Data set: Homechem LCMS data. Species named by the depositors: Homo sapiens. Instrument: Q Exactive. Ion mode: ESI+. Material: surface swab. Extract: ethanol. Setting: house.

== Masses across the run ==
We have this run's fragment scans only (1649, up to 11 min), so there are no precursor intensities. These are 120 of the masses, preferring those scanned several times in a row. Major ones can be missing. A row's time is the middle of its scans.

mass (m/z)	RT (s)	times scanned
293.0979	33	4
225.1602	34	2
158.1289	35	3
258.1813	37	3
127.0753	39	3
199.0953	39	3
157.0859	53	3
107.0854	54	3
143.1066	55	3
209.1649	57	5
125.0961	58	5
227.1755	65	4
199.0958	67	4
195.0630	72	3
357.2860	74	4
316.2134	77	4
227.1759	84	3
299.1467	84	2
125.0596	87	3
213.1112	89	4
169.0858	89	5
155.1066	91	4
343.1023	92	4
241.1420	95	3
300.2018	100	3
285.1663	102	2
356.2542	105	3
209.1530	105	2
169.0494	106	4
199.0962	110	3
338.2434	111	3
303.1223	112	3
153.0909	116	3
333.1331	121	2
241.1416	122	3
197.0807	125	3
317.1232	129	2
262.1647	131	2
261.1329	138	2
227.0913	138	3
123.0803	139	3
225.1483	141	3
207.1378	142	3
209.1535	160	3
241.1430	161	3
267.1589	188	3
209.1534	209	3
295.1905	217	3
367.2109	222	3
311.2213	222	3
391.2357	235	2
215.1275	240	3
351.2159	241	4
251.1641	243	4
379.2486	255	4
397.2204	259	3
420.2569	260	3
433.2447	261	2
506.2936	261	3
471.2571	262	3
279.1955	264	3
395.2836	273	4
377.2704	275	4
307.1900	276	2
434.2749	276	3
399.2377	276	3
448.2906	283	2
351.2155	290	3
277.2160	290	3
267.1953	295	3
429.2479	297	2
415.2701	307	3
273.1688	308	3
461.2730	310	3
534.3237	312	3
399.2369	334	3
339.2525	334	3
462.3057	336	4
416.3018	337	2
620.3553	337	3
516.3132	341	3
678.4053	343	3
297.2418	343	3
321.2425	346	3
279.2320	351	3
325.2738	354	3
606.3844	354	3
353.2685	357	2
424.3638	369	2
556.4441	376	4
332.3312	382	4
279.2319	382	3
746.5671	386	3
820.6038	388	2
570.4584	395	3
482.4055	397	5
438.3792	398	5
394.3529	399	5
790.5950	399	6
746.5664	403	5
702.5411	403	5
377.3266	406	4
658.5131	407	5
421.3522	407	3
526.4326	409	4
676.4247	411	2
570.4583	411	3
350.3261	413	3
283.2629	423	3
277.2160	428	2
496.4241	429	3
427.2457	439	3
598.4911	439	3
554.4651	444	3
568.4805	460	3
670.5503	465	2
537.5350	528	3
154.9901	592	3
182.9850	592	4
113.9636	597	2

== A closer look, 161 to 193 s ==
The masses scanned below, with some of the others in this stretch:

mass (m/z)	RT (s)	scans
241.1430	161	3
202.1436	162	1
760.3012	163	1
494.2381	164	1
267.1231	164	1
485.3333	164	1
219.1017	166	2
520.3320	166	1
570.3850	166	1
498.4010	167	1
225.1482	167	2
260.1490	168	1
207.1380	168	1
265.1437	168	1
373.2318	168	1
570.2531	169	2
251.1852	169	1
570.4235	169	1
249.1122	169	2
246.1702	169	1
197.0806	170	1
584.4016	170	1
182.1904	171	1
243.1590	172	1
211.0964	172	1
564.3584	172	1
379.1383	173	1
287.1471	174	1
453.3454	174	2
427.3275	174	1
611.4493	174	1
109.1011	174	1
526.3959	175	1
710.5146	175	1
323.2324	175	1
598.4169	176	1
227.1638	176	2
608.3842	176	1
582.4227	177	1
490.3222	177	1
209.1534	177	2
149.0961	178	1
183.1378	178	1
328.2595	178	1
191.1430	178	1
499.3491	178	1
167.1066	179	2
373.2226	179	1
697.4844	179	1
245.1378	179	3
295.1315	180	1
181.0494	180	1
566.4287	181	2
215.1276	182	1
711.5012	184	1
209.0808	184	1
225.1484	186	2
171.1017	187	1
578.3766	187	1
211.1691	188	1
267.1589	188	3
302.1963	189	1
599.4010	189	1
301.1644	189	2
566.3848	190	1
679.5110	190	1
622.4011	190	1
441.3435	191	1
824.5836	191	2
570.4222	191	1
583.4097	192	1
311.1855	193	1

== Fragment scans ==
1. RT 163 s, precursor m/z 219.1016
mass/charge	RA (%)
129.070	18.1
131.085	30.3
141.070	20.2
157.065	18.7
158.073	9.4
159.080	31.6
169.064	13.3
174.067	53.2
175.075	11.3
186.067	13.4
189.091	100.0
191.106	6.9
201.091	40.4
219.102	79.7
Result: The ion is C13H15O3+.
Annotated peaks:
  219.102 = C13H15O3+ precursor
  201.091 = C13H13O2+ (H2O lost)
  191.106 = C12H15O2+ (CO lost)
  189.091 = C12H13O2+ (CH2O lost)
  186.067 = C12H10O2+•
  175.075 = C11H11O2+ (C2H4O lost)
  174.067 = C11H10O2+•
  169.064 = C12H9O+
  159.080 = C11H11O+ (C2H4O2 lost)
  157.065 = C11H9O+ (C2H6O2 lost)
  141.070 = C11H9+ (C2H6O3 lost)
  131.085 = C10H11+ (C3H4O3 lost)
  129.070 = C10H9+ (C3H6O3 lost)

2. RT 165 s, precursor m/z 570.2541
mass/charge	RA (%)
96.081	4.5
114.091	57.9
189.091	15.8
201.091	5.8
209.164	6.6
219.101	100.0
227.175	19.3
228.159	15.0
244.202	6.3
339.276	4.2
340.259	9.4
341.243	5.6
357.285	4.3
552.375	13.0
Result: The ion is C27H40NO12+. Class: Lignan glycosides.
Annotated peaks:
  228.159 = C12H22NO3+
  219.101 = C13H15O3+
  201.091 = C13H13O2+
  189.091 = C12H13O2+

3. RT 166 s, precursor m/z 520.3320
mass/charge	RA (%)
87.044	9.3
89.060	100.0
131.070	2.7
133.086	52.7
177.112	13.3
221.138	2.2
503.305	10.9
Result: Putatively undecaethylene glycol (C22H46O12, [M+NH4]+): C(COCCOCCOCCOCCOCCOCCOCCO)OCCOCCOCCO. Compound class: Organic oxygen compounds / Organooxygen compounds.
Annotated peaks:
  503.305 = C22H47O12+ (NH3 lost)
  221.138 = C10H21O5+
  177.112 = C8H17O4+
  133.086 = C6H13O3+
  131.070 = C6H11O3+
  89.060 = C4H9O2+
  87.044 = C4H7O2+

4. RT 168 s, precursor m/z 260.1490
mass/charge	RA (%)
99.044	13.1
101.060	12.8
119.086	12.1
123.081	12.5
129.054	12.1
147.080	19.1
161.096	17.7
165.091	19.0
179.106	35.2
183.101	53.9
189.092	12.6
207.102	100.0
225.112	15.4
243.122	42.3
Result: C12H22NO5+; most likely C12H18O5 as [M+NH4]+. No structure assigned.
Annotated peaks:
  243.122 = C12H19O5+ (NH3 lost)
  225.112 = C12H17O4+ (H2O + NH3 lost)
  207.102 = C12H15O3+ (2 H2O + NH3 lost)
  189.092 = C12H13O2+
  183.101 = C10H15O3+ (C2H7NO2 lost)
  179.106 = C11H15O2+
  165.091 = C10H13O2+
  161.096 = C11H13O+
  147.080 = C10H11O+
  129.054 = C6H9O3+ (C6H13NO2 lost)
  123.081 = C8H11O+ (C4H11NO4 lost)
  119.086 = C9H11+
  101.060 = C5H9O2+ (C7H13NO3 lost)
  99.044 = C5H7O2+ (C7H15NO3 lost)
Structure candidates for C12H18O5 [M+NH4]+, most likely first:
  O=C(O)CC1CCC2OC3CC2(CCC3O)O1 0.09
  8-hydroxy-2,7-dimethyldeca-2,4-dienedioic acid, CC(=CC=CCC(C)C(O)CC(=O)O)C(=O)O 0.04
  none of these 0.87

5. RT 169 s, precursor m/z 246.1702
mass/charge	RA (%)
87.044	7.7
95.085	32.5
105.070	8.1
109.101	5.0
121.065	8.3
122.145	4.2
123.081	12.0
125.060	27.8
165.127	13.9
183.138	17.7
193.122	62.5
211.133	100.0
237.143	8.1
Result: The ion is C12H24NO4+.
Annotated peaks:
  211.133 = C12H19O3+ (H2O + NH3 lost)
  193.122 = C12H17O2+ (2 H2O + NH3 lost)
  183.138 = C11H19O2+ (CH5NO2 lost)
  165.127 = C11H17O+
  125.060 = C7H9O2+
  123.081 = C8H11O+
  121.065 = C8H9O+
  109.101 = C8H13+ (C4H11NO4 lost)
  105.070 = C8H9+
  95.085 = C7H11+ (C5H13NO4 lost)
  87.044 = C4H7O2+ (C8H17NO2 lost)

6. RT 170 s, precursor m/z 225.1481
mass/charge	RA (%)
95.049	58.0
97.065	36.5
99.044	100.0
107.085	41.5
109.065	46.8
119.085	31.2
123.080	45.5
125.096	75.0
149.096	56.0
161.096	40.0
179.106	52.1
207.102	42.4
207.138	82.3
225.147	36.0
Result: The ion is C13H21O3+.
Annotated peaks:
  225.147 = C13H21O3+ precursor
  207.138 = C13H19O2+ (H2O lost)
  179.106 = C11H15O2+ (C2H6O lost)
  161.096 = C11H13O+
  149.096 = C10H13O+ (C3H8O2 lost)
  123.080 = C8H11O+ (C5H10O2 lost)
  119.085 = C9H11+ (C4H10O3 lost)
  109.065 = C7H9O+ (C6H12O2 lost)
  107.085 = C8H11+ (C5H10O3 lost)
  99.044 = C5H7O2+ (C8H14O lost)
  97.065 = C6H9O+ (C7H12O2 lost)
  95.049 = C6H7O+ (C7H14O2 lost)

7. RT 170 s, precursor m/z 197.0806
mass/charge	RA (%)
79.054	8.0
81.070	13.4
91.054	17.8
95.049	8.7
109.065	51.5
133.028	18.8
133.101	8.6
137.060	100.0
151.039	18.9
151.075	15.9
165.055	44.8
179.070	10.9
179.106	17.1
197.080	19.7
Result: The ion is C10H13O4+.
Annotated peaks:
  197.080 = C10H13O4+ precursor
  179.070 = C10H11O3+ (H2O lost)
  165.055 = C9H9O3+ (CH4O lost)
  151.075 = C9H11O2+ (CH2O2 lost)
  151.039 = C8H7O3+ (C2H6O lost)
  137.060 = C8H9O2+ (C2H4O2 lost)
  133.028 = C8H5O2+
  109.065 = C7H9O+ (C3H4O3 lost)
  95.049 = C6H7O+ (C4H6O3 lost)
  91.054 = C7H7+ (C3H6O4 lost)
  81.070 = C6H9+ (C4H4O4 lost)
  79.054 = C6H7+ (C4H6O4 lost)

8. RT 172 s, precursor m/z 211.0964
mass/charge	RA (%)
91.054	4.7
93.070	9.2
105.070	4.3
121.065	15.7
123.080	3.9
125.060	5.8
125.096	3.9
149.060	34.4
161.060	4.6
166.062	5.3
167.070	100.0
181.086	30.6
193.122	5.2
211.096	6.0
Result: The ion is C11H15O4+. This scan alone may not settle the call.
Annotated peaks:
  211.096 = C11H15O4+ precursor
  181.086 = C10H13O3+ (CH2O lost)
  167.070 = C9H11O3+ (C2H4O lost)
  161.060 = C10H9O2+
  149.060 = C9H9O2+ (C2H6O2 lost)
  125.060 = C7H9O2+ (C4H6O2 lost)
  121.065 = C8H9O+ (C3H6O3 lost)
  105.070 = C8H9+ (C3H6O4 lost)
  93.070 = C7H9+ (C4H6O4 lost)
  91.054 = C7H7+ (C4H8O4 lost)

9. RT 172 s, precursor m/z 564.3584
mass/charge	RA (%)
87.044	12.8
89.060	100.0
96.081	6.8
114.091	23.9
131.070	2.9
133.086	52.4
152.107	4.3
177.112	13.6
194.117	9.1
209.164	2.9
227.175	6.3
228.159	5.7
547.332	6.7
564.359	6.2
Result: The ion is C24H54NO13+. Class: Organooxygen compounds.
Annotated peaks:
  564.359 = C24H54NO13+ precursor
  547.332 = C24H51O13+ (NH3 lost)
  228.159 = C12H22NO3+
  194.117 = C11H16NO2+
  177.112 = C8H17O4+
  152.107 = C9H14NO+
  133.086 = C6H13O3+
  89.060 = C4H9O2+
  87.044 = C4H7O2+

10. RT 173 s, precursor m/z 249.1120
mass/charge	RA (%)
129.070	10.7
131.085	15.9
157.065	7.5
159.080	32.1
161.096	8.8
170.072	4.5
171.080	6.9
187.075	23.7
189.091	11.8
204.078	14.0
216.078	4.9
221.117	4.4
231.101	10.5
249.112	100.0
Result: The ion is C14H17O4+.
Annotated peaks:
  249.112 = C14H17O4+ precursor
  231.101 = C14H15O3+ (H2O lost)
  221.117 = C13H17O3+ (CO lost)
  216.078 = C13H12O3+•
  204.078 = C12H12O3+•
  189.091 = C12H13O2+ (C2H4O2 lost)
  187.075 = C12H11O2+ (C2H6O2 lost)
  171.080 = C12H11O+ (C2H6O3 lost)
  170.072 = C12H10O+•
  161.096 = C11H13O+ (C3H4O3 lost)
  159.080 = C11H11O+ (C3H6O3 lost)
  157.065 = C11H9O+ (C3H8O3 lost)
  131.085 = C10H11+ (C4H6O4 lost)
  129.070 = C10H9+ (C4H8O4 lost)

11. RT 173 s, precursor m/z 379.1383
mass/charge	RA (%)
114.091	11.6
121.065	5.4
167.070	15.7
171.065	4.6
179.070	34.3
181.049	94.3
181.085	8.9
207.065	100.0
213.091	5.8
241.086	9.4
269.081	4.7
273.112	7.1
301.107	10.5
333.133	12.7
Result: The ion is C19H23O8+.
Annotated peaks:
  333.133 = C18H21O6+ (CH2O2 lost)
  301.107 = C17H17O5+ (C2H6O3 lost)
  273.112 = C16H17O4+ (C3H6O4 lost)
  269.081 = C16H13O4+
  241.086 = C15H13O3+ (C4H10O5 lost)
  213.091 = C14H13O2+ (C5H10O6 lost)
  207.065 = C11H11O4+ (C8H12O4 lost)
  181.049 = C9H9O4+ (C10H14O4 lost)
  179.070 = C10H11O3+
  171.065 = C8H11O4+
  167.070 = C9H11O3+
  121.065 = C8H9O+

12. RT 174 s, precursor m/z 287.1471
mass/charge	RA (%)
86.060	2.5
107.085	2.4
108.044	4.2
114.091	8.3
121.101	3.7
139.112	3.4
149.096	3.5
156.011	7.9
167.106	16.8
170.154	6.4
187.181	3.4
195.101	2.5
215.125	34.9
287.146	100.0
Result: Tentative composition C12H24NaO6+.
Annotated peaks:
  287.146 = C12H24NaO6+ precursor
  215.125 = C9H20NaO4+ (C3H4O2 lost)
  195.101 = C11H15O3+
  167.106 = C10H15O2+
  149.096 = C10H13O+
  139.112 = C9H15O+
  121.101 = C9H13+
  107.085 = C8H11+
Structure candidates for C12H24O6 [M+Na]+, most likely first:
  3-[2-[2-(2-propoxyethoxy)ethoxy]ethoxy]propanoic acid, CCCOCCOCCOCCOCCC(=O)O 0.28
  none of these 0.72

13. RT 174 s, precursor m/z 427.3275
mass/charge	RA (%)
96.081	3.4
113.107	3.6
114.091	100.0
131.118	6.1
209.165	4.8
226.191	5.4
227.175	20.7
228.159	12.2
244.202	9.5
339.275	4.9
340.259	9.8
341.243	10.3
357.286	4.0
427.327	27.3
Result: C22H43N4O4+; most likely C22H42N4O4 as [M+H]+. No structure assigned.
Annotated peaks:
  427.327 = C22H43N4O4+ precursor
  357.286 = C18H37N4O3+ (C4H6O lost)
  341.243 = C18H33N2O4+ (C4H10N2 lost)
  340.259 = C18H34N3O3+ (C4H9NO lost)
  339.275 = C18H35N4O2+ (C4H8O2 lost)
  244.202 = C12H26N3O2+ (C10H17NO2 lost)
  228.159 = C12H22NO3+ (C10H21N3O lost)
  227.175 = C12H23N2O2+
  226.191 = C12H24N3O+
  209.165 = C12H21N2O+
  131.118 = C6H15N2O+
  114.091 = C6H12NO+
Structure candidates for C22H42N4O4 [M+H]+, most likely first:
  CCCC(=O)NCCCCCC(=O)NCCCCCC(=O)NCCCCCC(N)=O (in silico) 0.16
  none of these 0.84

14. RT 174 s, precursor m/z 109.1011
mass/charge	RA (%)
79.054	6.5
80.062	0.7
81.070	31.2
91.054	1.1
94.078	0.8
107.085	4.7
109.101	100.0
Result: The ion is C8H13+.
Annotated peaks:
  109.101 = C8H13+ precursor
  81.070 = C6H9+ (C2H4 lost)
  79.054 = C6H7+ (C2H6 lost)

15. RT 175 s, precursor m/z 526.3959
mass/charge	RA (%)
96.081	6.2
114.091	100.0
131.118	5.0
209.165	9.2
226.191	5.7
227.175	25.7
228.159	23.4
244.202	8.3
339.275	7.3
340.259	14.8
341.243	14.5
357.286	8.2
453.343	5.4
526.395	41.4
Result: C27H52N5O5+; most likely C27H51N5O5 as [M+H]+. No structure assigned.
Annotated peaks:
  526.395 = C27H52N5O5+ precursor
  453.343 = C24H45N4O4+ (C3H7NO lost)
  357.286 = C18H37N4O3+ (C9H15NO2 lost)
  341.243 = C18H33N2O4+ (C9H19N3O lost)
  340.259 = C18H34N3O3+ (C9H18N2O2 lost)
  339.275 = C18H35N4O2+ (C9H17NO3 lost)
  244.202 = C12H26N3O2+
  228.159 = C12H22NO3+
  227.175 = C12H23N2O2+
  226.191 = C12H24N3O+
  209.165 = C12H21N2O+
  131.118 = C6H15N2O+
  114.091 = C6H12NO+
  96.081 = C6H10N+
Structure candidates for C27H51N5O5 [M+H]+, most likely first:
  CCC(=O)NCCCCCC(=O)NCCCCCC(=O)NCCCCCC(=O)NCCCCCC(N)=O (in silico) 0.20
  none of these 0.80

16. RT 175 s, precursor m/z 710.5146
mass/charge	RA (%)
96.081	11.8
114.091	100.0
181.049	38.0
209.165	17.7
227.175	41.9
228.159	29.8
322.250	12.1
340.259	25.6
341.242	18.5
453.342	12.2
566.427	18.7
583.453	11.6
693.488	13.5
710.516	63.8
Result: Losses from the precursor: NH3 to 693.488. By mass alone: 114.091 C6H12NO+, 96.081 C6H10N+.

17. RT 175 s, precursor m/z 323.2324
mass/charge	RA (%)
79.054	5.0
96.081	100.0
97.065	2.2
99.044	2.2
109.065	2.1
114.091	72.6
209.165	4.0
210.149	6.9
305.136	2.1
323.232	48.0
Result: Tentative composition C18H31N2O3+. Another ion of the same compound would help confirm this.
Annotated peaks:
  323.232 = C18H31N2O3+ precursor
  210.149 = C12H20NO2+ (C6H11NO lost)
  209.165 = C12H21N2O+ (C6H10O2 lost)
  114.091 = C6H12NO+
  96.081 = C6H10N+
  79.054 = C6H7+

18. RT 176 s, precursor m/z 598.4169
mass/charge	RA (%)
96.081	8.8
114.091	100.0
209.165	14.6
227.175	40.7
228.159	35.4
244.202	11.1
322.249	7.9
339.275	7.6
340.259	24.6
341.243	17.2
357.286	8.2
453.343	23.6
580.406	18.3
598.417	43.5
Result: C30H56N5O7+; most likely C30H55N5O7 as [M+H]+. No structure assigned. Class: Fatty Acyls.
Annotated peaks:
  598.417 = C30H56N5O7+ precursor
  580.406 = C30H54N5O6+ (H2O lost)
  453.343 = C24H45N4O4+ (C6H11NO3 lost)
  357.286 = C18H37N4O3+
  341.243 = C18H33N2O4+
  340.259 = C18H34N3O3+
  339.275 = C18H35N4O2+
  322.249 = C18H32N3O2+
  244.202 = C12H26N3O2+
  228.159 = C12H22NO3+
  227.175 = C12H23N2O2+
  209.165 = C12H21N2O+
  114.091 = C6H12NO+
  96.081 = C6H10N+
Structure candidates for C30H55N5O7 [M+H]+, most likely first:
  NC(=O)CCCCCNC(=O)CCCCCNC(=O)CCCCCNC(=O)CCCCCNC(=O)CCCCC(=O)O (in silico) 0.10
  none of these 0.90

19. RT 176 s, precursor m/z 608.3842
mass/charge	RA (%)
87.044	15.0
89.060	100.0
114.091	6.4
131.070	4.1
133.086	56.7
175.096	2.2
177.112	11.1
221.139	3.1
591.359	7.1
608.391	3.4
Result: The ion is C26H58NO14+. Class: Organooxygen compounds.
Annotated peaks:
  608.391 = C26H58NO14+ precursor
  591.359 = C26H55O14+ (NH3 lost)
  177.112 = C8H17O4+
  133.086 = C6H13O3+
  131.070 = C6H11O3+
  89.060 = C4H9O2+
  87.044 = C4H7O2+

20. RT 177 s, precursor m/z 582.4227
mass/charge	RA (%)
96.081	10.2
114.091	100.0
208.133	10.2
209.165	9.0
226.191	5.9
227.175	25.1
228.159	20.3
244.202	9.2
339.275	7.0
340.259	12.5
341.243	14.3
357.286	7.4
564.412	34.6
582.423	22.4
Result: C30H56N5O6+; most likely C30H55N5O6 as [M+H]+. No structure assigned.
Annotated peaks:
  582.423 = C30H56N5O6+ precursor
  564.412 = C30H54N5O5+ (H2O lost)
  357.286 = C18H37N4O3+
  341.243 = C18H33N2O4+
  340.259 = C18H34N3O3+
  339.275 = C18H35N4O2+
  244.202 = C12H26N3O2+
  228.159 = C12H22NO3+
  227.175 = C12H23N2O2+
  226.191 = C12H24N3O+
  209.165 = C12H21N2O+
  208.133 = C12H18NO2+
  114.091 = C6H12NO+
  96.081 = C6H10N+

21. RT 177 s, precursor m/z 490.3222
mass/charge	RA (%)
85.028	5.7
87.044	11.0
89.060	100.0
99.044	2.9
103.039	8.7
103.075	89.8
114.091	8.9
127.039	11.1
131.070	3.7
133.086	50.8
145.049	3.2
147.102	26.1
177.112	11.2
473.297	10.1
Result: Likely COCCOCCOCCOCCOCCOCCOCCOCCOCCOCCO (C21H44O11, [M+NH4]+). Class: Organooxygen compounds.
Annotated peaks:
  473.297 = C21H45O11+ (NH3 lost)
  177.112 = C8H17O4+
  147.102 = C7H15O3+
  133.086 = C6H13O3+
  127.039 = C6H7O3+
  103.075 = C5H11O2+
  103.039 = C4H7O3+
  89.060 = C4H9O2+
  87.044 = C4H7O2+
  85.028 = C4H5O2+
Structure candidates for C21H44O11 [M+NH4]+, most likely first:
  COCCOCCOCCOCCOCCOCCOCCOCCOCCOCCO 0.75
  none of these 0.25

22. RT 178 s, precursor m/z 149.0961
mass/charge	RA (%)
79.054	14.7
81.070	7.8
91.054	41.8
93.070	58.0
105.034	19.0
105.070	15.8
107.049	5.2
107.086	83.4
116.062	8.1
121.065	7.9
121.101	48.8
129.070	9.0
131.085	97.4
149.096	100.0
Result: The ion is C10H13O+.
Annotated peaks:
  149.096 = C10H13O+ precursor
  131.085 = C10H11+ (H2O lost)
  121.101 = C9H13+ (CO lost)
  121.065 = C8H9O+ (C2H4 lost)
  107.086 = C8H11+ (C2H2O lost)
  107.049 = C7H7O+ (C3H6 lost)
  105.070 = C8H9+ (C2H4O lost)
  105.034 = C7H5O+ (C3H8 lost)
  93.070 = C7H9+ (C3H4O lost)
  91.054 = C7H7+ (C3H6O lost)
  81.070 = C6H9+ (C4H4O lost)
  79.054 = C6H7+ (C4H6O lost)

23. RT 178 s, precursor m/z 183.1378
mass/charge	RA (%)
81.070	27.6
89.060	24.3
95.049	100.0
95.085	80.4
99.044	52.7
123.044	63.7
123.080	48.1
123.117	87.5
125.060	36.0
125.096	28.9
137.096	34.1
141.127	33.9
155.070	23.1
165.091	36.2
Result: C11H19O2+; most likely C11H18O2 as [M+H]+. No structure assigned.
Annotated peaks:
  141.127 = C9H17O+ (C2H2O lost)
  137.096 = C9H13O+ (C2H6O lost)
  125.060 = C7H9O2+ (C4H10 lost)
  123.117 = C9H15+ (C2H4O2 lost)
  123.080 = C8H11O+ (C3H8O lost)
  99.044 = C5H7O2+ (C6H12 lost)
  95.085 = C7H11+ (C4H8O2 lost)
  95.049 = C6H7O+ (C5H12O lost)
  81.070 = C6H9+ (C5H10O2 lost)
Structure candidates for C11H18O2 [M+H]+, most likely first:
  6-(3-hexenyl)tetrahydro-2H-pyran-2-one, CCC=CCCC1CCCC(=O)O1 0.11
  none of these 0.89

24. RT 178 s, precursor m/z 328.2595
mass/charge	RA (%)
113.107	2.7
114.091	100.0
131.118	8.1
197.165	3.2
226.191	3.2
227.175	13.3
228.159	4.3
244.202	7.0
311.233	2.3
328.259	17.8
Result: C17H34N3O3+; most likely C17H33N3O3 as [M+H]+. No structure assigned. Class: Fatty Acyls.
Annotated peaks:
  328.259 = C17H34N3O3+ precursor
  244.202 = C12H26N3O2+ (C5H8O lost)
  228.159 = C12H22NO3+ (C5H12N2 lost)
  227.175 = C12H23N2O2+ (C5H11NO lost)
  131.118 = C6H15N2O+ (C11H19NO2 lost)
  114.091 = C6H12NO+
Structure candidates for C17H33N3O3 [M+H]+, most likely first:
  CCCCC(=O)NCCCCCC(=O)NCCCCCC(N)=O (in silico) 0.15
  none of these 0.85

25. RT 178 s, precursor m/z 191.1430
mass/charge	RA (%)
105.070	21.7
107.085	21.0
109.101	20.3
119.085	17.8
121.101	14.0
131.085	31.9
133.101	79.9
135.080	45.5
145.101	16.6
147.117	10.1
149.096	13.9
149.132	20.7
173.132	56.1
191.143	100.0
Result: The ion is C13H19O+.
Annotated peaks:
  191.143 = C13H19O+ precursor
  173.132 = C13H17+ (H2O lost)
  149.132 = C11H17+ (C2H2O lost)
  149.096 = C10H13O+ (C3H6 lost)
  147.117 = C11H15+ (C2H4O lost)
  145.101 = C11H13+ (C2H6O lost)
  135.080 = C9H11O+ (C4H8 lost)
  133.101 = C10H13+ (C3H6O lost)
  131.085 = C10H11+ (C3H8O lost)
  121.101 = C9H13+ (C4H6O lost)
  119.085 = C9H11+ (C4H8O lost)
  109.101 = C8H13+ (C5H6O lost)
  107.085 = C8H11+ (C5H8O lost)
  105.070 = C8H9+ (C5H10O lost)

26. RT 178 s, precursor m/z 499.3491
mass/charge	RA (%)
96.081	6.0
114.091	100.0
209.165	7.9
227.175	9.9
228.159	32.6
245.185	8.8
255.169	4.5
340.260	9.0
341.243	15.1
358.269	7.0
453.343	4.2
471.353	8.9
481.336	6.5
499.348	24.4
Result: C25H47N4O6+; most likely C25H46N4O6 as [M+H]+. No structure assigned. Class: Fatty Acyls.
Annotated peaks:
  499.348 = C25H47N4O6+ precursor
  471.353 = C24H47N4O5+ (CO lost)
  453.343 = C24H45N4O4+ (CH2O2 lost)
  358.269 = C18H36N3O4+ (C7H11NO2 lost)
  341.243 = C18H33N2O4+ (C7H14N2O2 lost)
  340.260 = C18H34N3O3+ (C7H13NO3 lost)
  245.185 = C12H25N2O3+
  228.159 = C12H22NO3+
  227.175 = C12H23N2O2+
  209.165 = C12H21N2O+
  114.091 = C6H12NO+
  96.081 = C6H10N+
Structure candidates for C25H46N4O6 [M+H]+, most likely first:
  COC(=O)CCCCC(=O)NCCCCCC(=O)NCCCCCC(=O)NCCCCCC(N)=O (in silico) 0.14
  none of these 0.86

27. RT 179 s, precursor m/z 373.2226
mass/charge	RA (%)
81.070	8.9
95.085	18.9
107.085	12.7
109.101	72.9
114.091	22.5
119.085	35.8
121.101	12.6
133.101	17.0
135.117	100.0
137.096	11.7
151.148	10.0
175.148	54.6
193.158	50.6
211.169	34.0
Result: C19H33O7+; most likely C19H32O7 as [M+H]+. No structure assigned. Class: Fatty Acyls.
Annotated peaks:
  211.169 = C13H23O2+ (C6H10O5 lost)
  193.158 = C13H21O+ (C6H12O6 lost)
  175.148 = C13H19+ (C6H14O7 lost)
  151.148 = C11H19+
  137.096 = C9H13O+
  135.117 = C10H15+
  133.101 = C10H13+
  121.101 = C9H13+
  119.085 = C9H11+
  109.101 = C8H13+
  107.085 = C8H11+
  95.085 = C7H11+
  81.070 = C6H9+
Structure candidates for C19H32O7 [M+H]+, most likely first:
  CC1=CC(=O)CC(C)(C)C1CCC(C)OC1OC(CO)C(O)C(O)C1O 0.12
  none of these 0.88

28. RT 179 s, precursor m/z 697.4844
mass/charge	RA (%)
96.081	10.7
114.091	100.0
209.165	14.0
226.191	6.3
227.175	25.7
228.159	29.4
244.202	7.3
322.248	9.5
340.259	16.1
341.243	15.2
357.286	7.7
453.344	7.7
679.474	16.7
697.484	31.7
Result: C35H65N6O8+; most likely C35H64N6O8 as [M+H]+. No structure assigned.
Annotated peaks:
  697.484 = C35H65N6O8+ precursor
  679.474 = C35H63N6O7+ (H2O lost)
  357.286 = C18H37N4O3+
  340.259 = C18H34N3O3+
  322.248 = C18H32N3O2+
  244.202 = C12H26N3O2+
  228.159 = C12H22NO3+
  227.175 = C12H23N2O2+
  226.191 = C12H24N3O+
  209.165 = C12H21N2O+
  114.091 = C6H12NO+
  96.081 = C6H10N+
Structure candidates for C35H64N6O8 [M+H]+, most likely first:
  NC(=O)CCCCCNC(=O)CCCCCNC(=O)CCCCCNC(=O)CCCCCNC(=O)CCCCCNC(=O)CCCC(=O)O (in silico) 0.10
  none of these 0.90

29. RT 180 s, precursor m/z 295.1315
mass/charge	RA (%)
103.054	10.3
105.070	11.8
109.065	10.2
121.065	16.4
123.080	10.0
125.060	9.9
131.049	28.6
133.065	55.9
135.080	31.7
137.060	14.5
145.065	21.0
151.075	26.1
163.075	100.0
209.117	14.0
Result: The ion is C19H19O3+.
Annotated peaks:
  163.075 = C10H11O2+ (C9H8O lost)
  151.075 = C9H11O2+ (C10H8O lost)
  145.065 = C10H9O+ (C9H10O2 lost)
  137.060 = C8H9O2+ (C11H10O lost)
  135.080 = C9H11O+ (C10H8O2 lost)
  133.065 = C9H9O+ (C10H10O2 lost)
  131.049 = C9H7O+ (C10H12O2 lost)
  125.060 = C7H9O2+ (C12H10O lost)
  123.080 = C8H11O+ (C11H8O2 lost)
  121.065 = C8H9O+ (C11H10O2 lost)
  109.065 = C7H9O+ (C12H10O2 lost)
  105.070 = C8H9+ (C11H10O3 lost)
  103.054 = C8H7+ (C11H12O3 lost)

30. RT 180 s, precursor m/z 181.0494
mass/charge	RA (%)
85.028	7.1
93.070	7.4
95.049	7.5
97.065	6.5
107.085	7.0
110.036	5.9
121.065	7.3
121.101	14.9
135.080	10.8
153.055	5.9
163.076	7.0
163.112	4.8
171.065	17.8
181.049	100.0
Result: The ion is C9H9O4+.
Annotated peaks:
  181.049 = C9H9O4+ precursor
  153.055 = C8H9O3+ (CO lost)
  110.036 = C6H6O2+•
  97.065 = C6H9O+ (C3O3 lost)
  95.049 = C6H7O+ (C3H2O3 lost)
  93.070 = C7H9+ (C2O4 lost)
  85.028 = C4H5O2+ (C5H4O2 lost)

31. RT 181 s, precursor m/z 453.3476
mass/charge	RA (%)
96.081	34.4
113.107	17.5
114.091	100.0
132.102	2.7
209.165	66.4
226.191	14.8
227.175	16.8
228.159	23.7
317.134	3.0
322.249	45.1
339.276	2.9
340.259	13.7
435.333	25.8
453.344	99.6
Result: By mass alone: 114.091 C6H12NO+, 113.107 C6H13N2+, 96.081 C6H10N+.

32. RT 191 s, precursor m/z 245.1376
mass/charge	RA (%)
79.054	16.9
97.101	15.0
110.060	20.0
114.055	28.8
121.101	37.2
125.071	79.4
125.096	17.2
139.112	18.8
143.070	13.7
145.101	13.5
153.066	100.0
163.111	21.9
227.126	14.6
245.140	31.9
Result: Tentative composition C12H21O5+.

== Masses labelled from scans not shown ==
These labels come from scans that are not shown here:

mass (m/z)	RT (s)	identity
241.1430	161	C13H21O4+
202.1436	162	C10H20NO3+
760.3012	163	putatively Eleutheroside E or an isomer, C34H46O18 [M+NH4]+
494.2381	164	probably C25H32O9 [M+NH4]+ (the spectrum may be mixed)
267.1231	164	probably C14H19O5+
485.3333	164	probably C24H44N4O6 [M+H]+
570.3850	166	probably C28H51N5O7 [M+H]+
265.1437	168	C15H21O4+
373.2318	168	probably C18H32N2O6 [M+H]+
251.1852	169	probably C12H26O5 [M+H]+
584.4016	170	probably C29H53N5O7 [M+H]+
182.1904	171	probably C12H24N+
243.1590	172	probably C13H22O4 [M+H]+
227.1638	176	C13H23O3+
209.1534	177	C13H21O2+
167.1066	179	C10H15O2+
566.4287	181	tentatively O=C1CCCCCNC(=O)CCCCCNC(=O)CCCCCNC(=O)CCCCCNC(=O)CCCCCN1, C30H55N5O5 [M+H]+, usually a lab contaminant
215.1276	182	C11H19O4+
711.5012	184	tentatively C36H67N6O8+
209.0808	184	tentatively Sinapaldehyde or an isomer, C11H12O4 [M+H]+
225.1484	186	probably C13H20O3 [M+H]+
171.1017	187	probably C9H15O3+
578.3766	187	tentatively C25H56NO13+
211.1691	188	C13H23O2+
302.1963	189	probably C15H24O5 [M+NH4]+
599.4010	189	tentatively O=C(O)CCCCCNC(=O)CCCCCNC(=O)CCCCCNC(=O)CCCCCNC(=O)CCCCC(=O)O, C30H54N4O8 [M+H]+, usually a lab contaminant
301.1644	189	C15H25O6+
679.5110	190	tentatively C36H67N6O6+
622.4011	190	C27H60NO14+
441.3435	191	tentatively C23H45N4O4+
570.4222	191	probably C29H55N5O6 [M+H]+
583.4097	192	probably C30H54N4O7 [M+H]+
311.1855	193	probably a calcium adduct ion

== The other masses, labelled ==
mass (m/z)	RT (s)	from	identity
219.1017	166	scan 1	C13H15O3+
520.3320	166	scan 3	putatively undecaethylene glycol, C22H46O12 [M+NH4]+, usually a lab contaminant
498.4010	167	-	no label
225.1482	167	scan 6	C13H21O3+
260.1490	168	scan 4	probably C12H18O5 [M+NH4]+
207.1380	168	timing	probably [M+H-2H2O]+ of the molecule that gives 243.1590 (C13H22O4)
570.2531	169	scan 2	C27H40NO12+
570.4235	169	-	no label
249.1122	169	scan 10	C14H17O4+
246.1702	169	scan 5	C12H24NO4+
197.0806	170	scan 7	C10H13O4+
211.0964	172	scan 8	probably C11H15O4+
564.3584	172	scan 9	C24H54NO13+
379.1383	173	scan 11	C19H23O8+
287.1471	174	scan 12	tentatively C12H24NaO6+
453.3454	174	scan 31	no label
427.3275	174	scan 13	probably C22H42N4O4 [M+H]+
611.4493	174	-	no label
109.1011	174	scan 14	C8H13+
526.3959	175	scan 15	probably C27H51N5O5 [M+H]+
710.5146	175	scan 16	no label
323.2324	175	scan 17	tentatively C18H31N2O3+
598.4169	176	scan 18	probably C30H55N5O7 [M+H]+
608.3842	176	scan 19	C26H58NO14+
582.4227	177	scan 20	probably C30H55N5O6 [M+H]+
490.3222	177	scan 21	likely COCCOCCOCCOCCOCCOCCOCCOCCOCCOCCO, C21H44O11 [M+NH4]+, usually a lab contaminant
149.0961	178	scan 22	C10H13O+
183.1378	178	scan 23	probably C11H18O2 [M+H]+
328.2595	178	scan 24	probably C17H33N3O3 [M+H]+
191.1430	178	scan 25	C13H19O+
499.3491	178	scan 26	probably C25H46N4O6 [M+H]+
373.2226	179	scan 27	probably C19H32O7 [M+H]+
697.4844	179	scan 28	probably C35H64N6O8 [M+H]+
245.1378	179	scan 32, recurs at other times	tentatively C12H21O5+ (perhaps background, or a peak's tail)
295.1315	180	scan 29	C19H19O3+
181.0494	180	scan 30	C9H9O4+
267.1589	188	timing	probably [M+H-H2O]+ of the molecule that gives 302.1963 (C15H24O5)
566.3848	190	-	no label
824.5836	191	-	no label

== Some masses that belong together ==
- At 172 s, 2 masses probably come from one molecule, C13H22O4: 243.1590 [M+H]+ and 207.1380 [M+H-2H2O]+.
- At 189 s, 2 masses probably come from one molecule, C15H24O5: 302.1963 [M+NH4]+ and 267.1589 [M+H-H2O]+.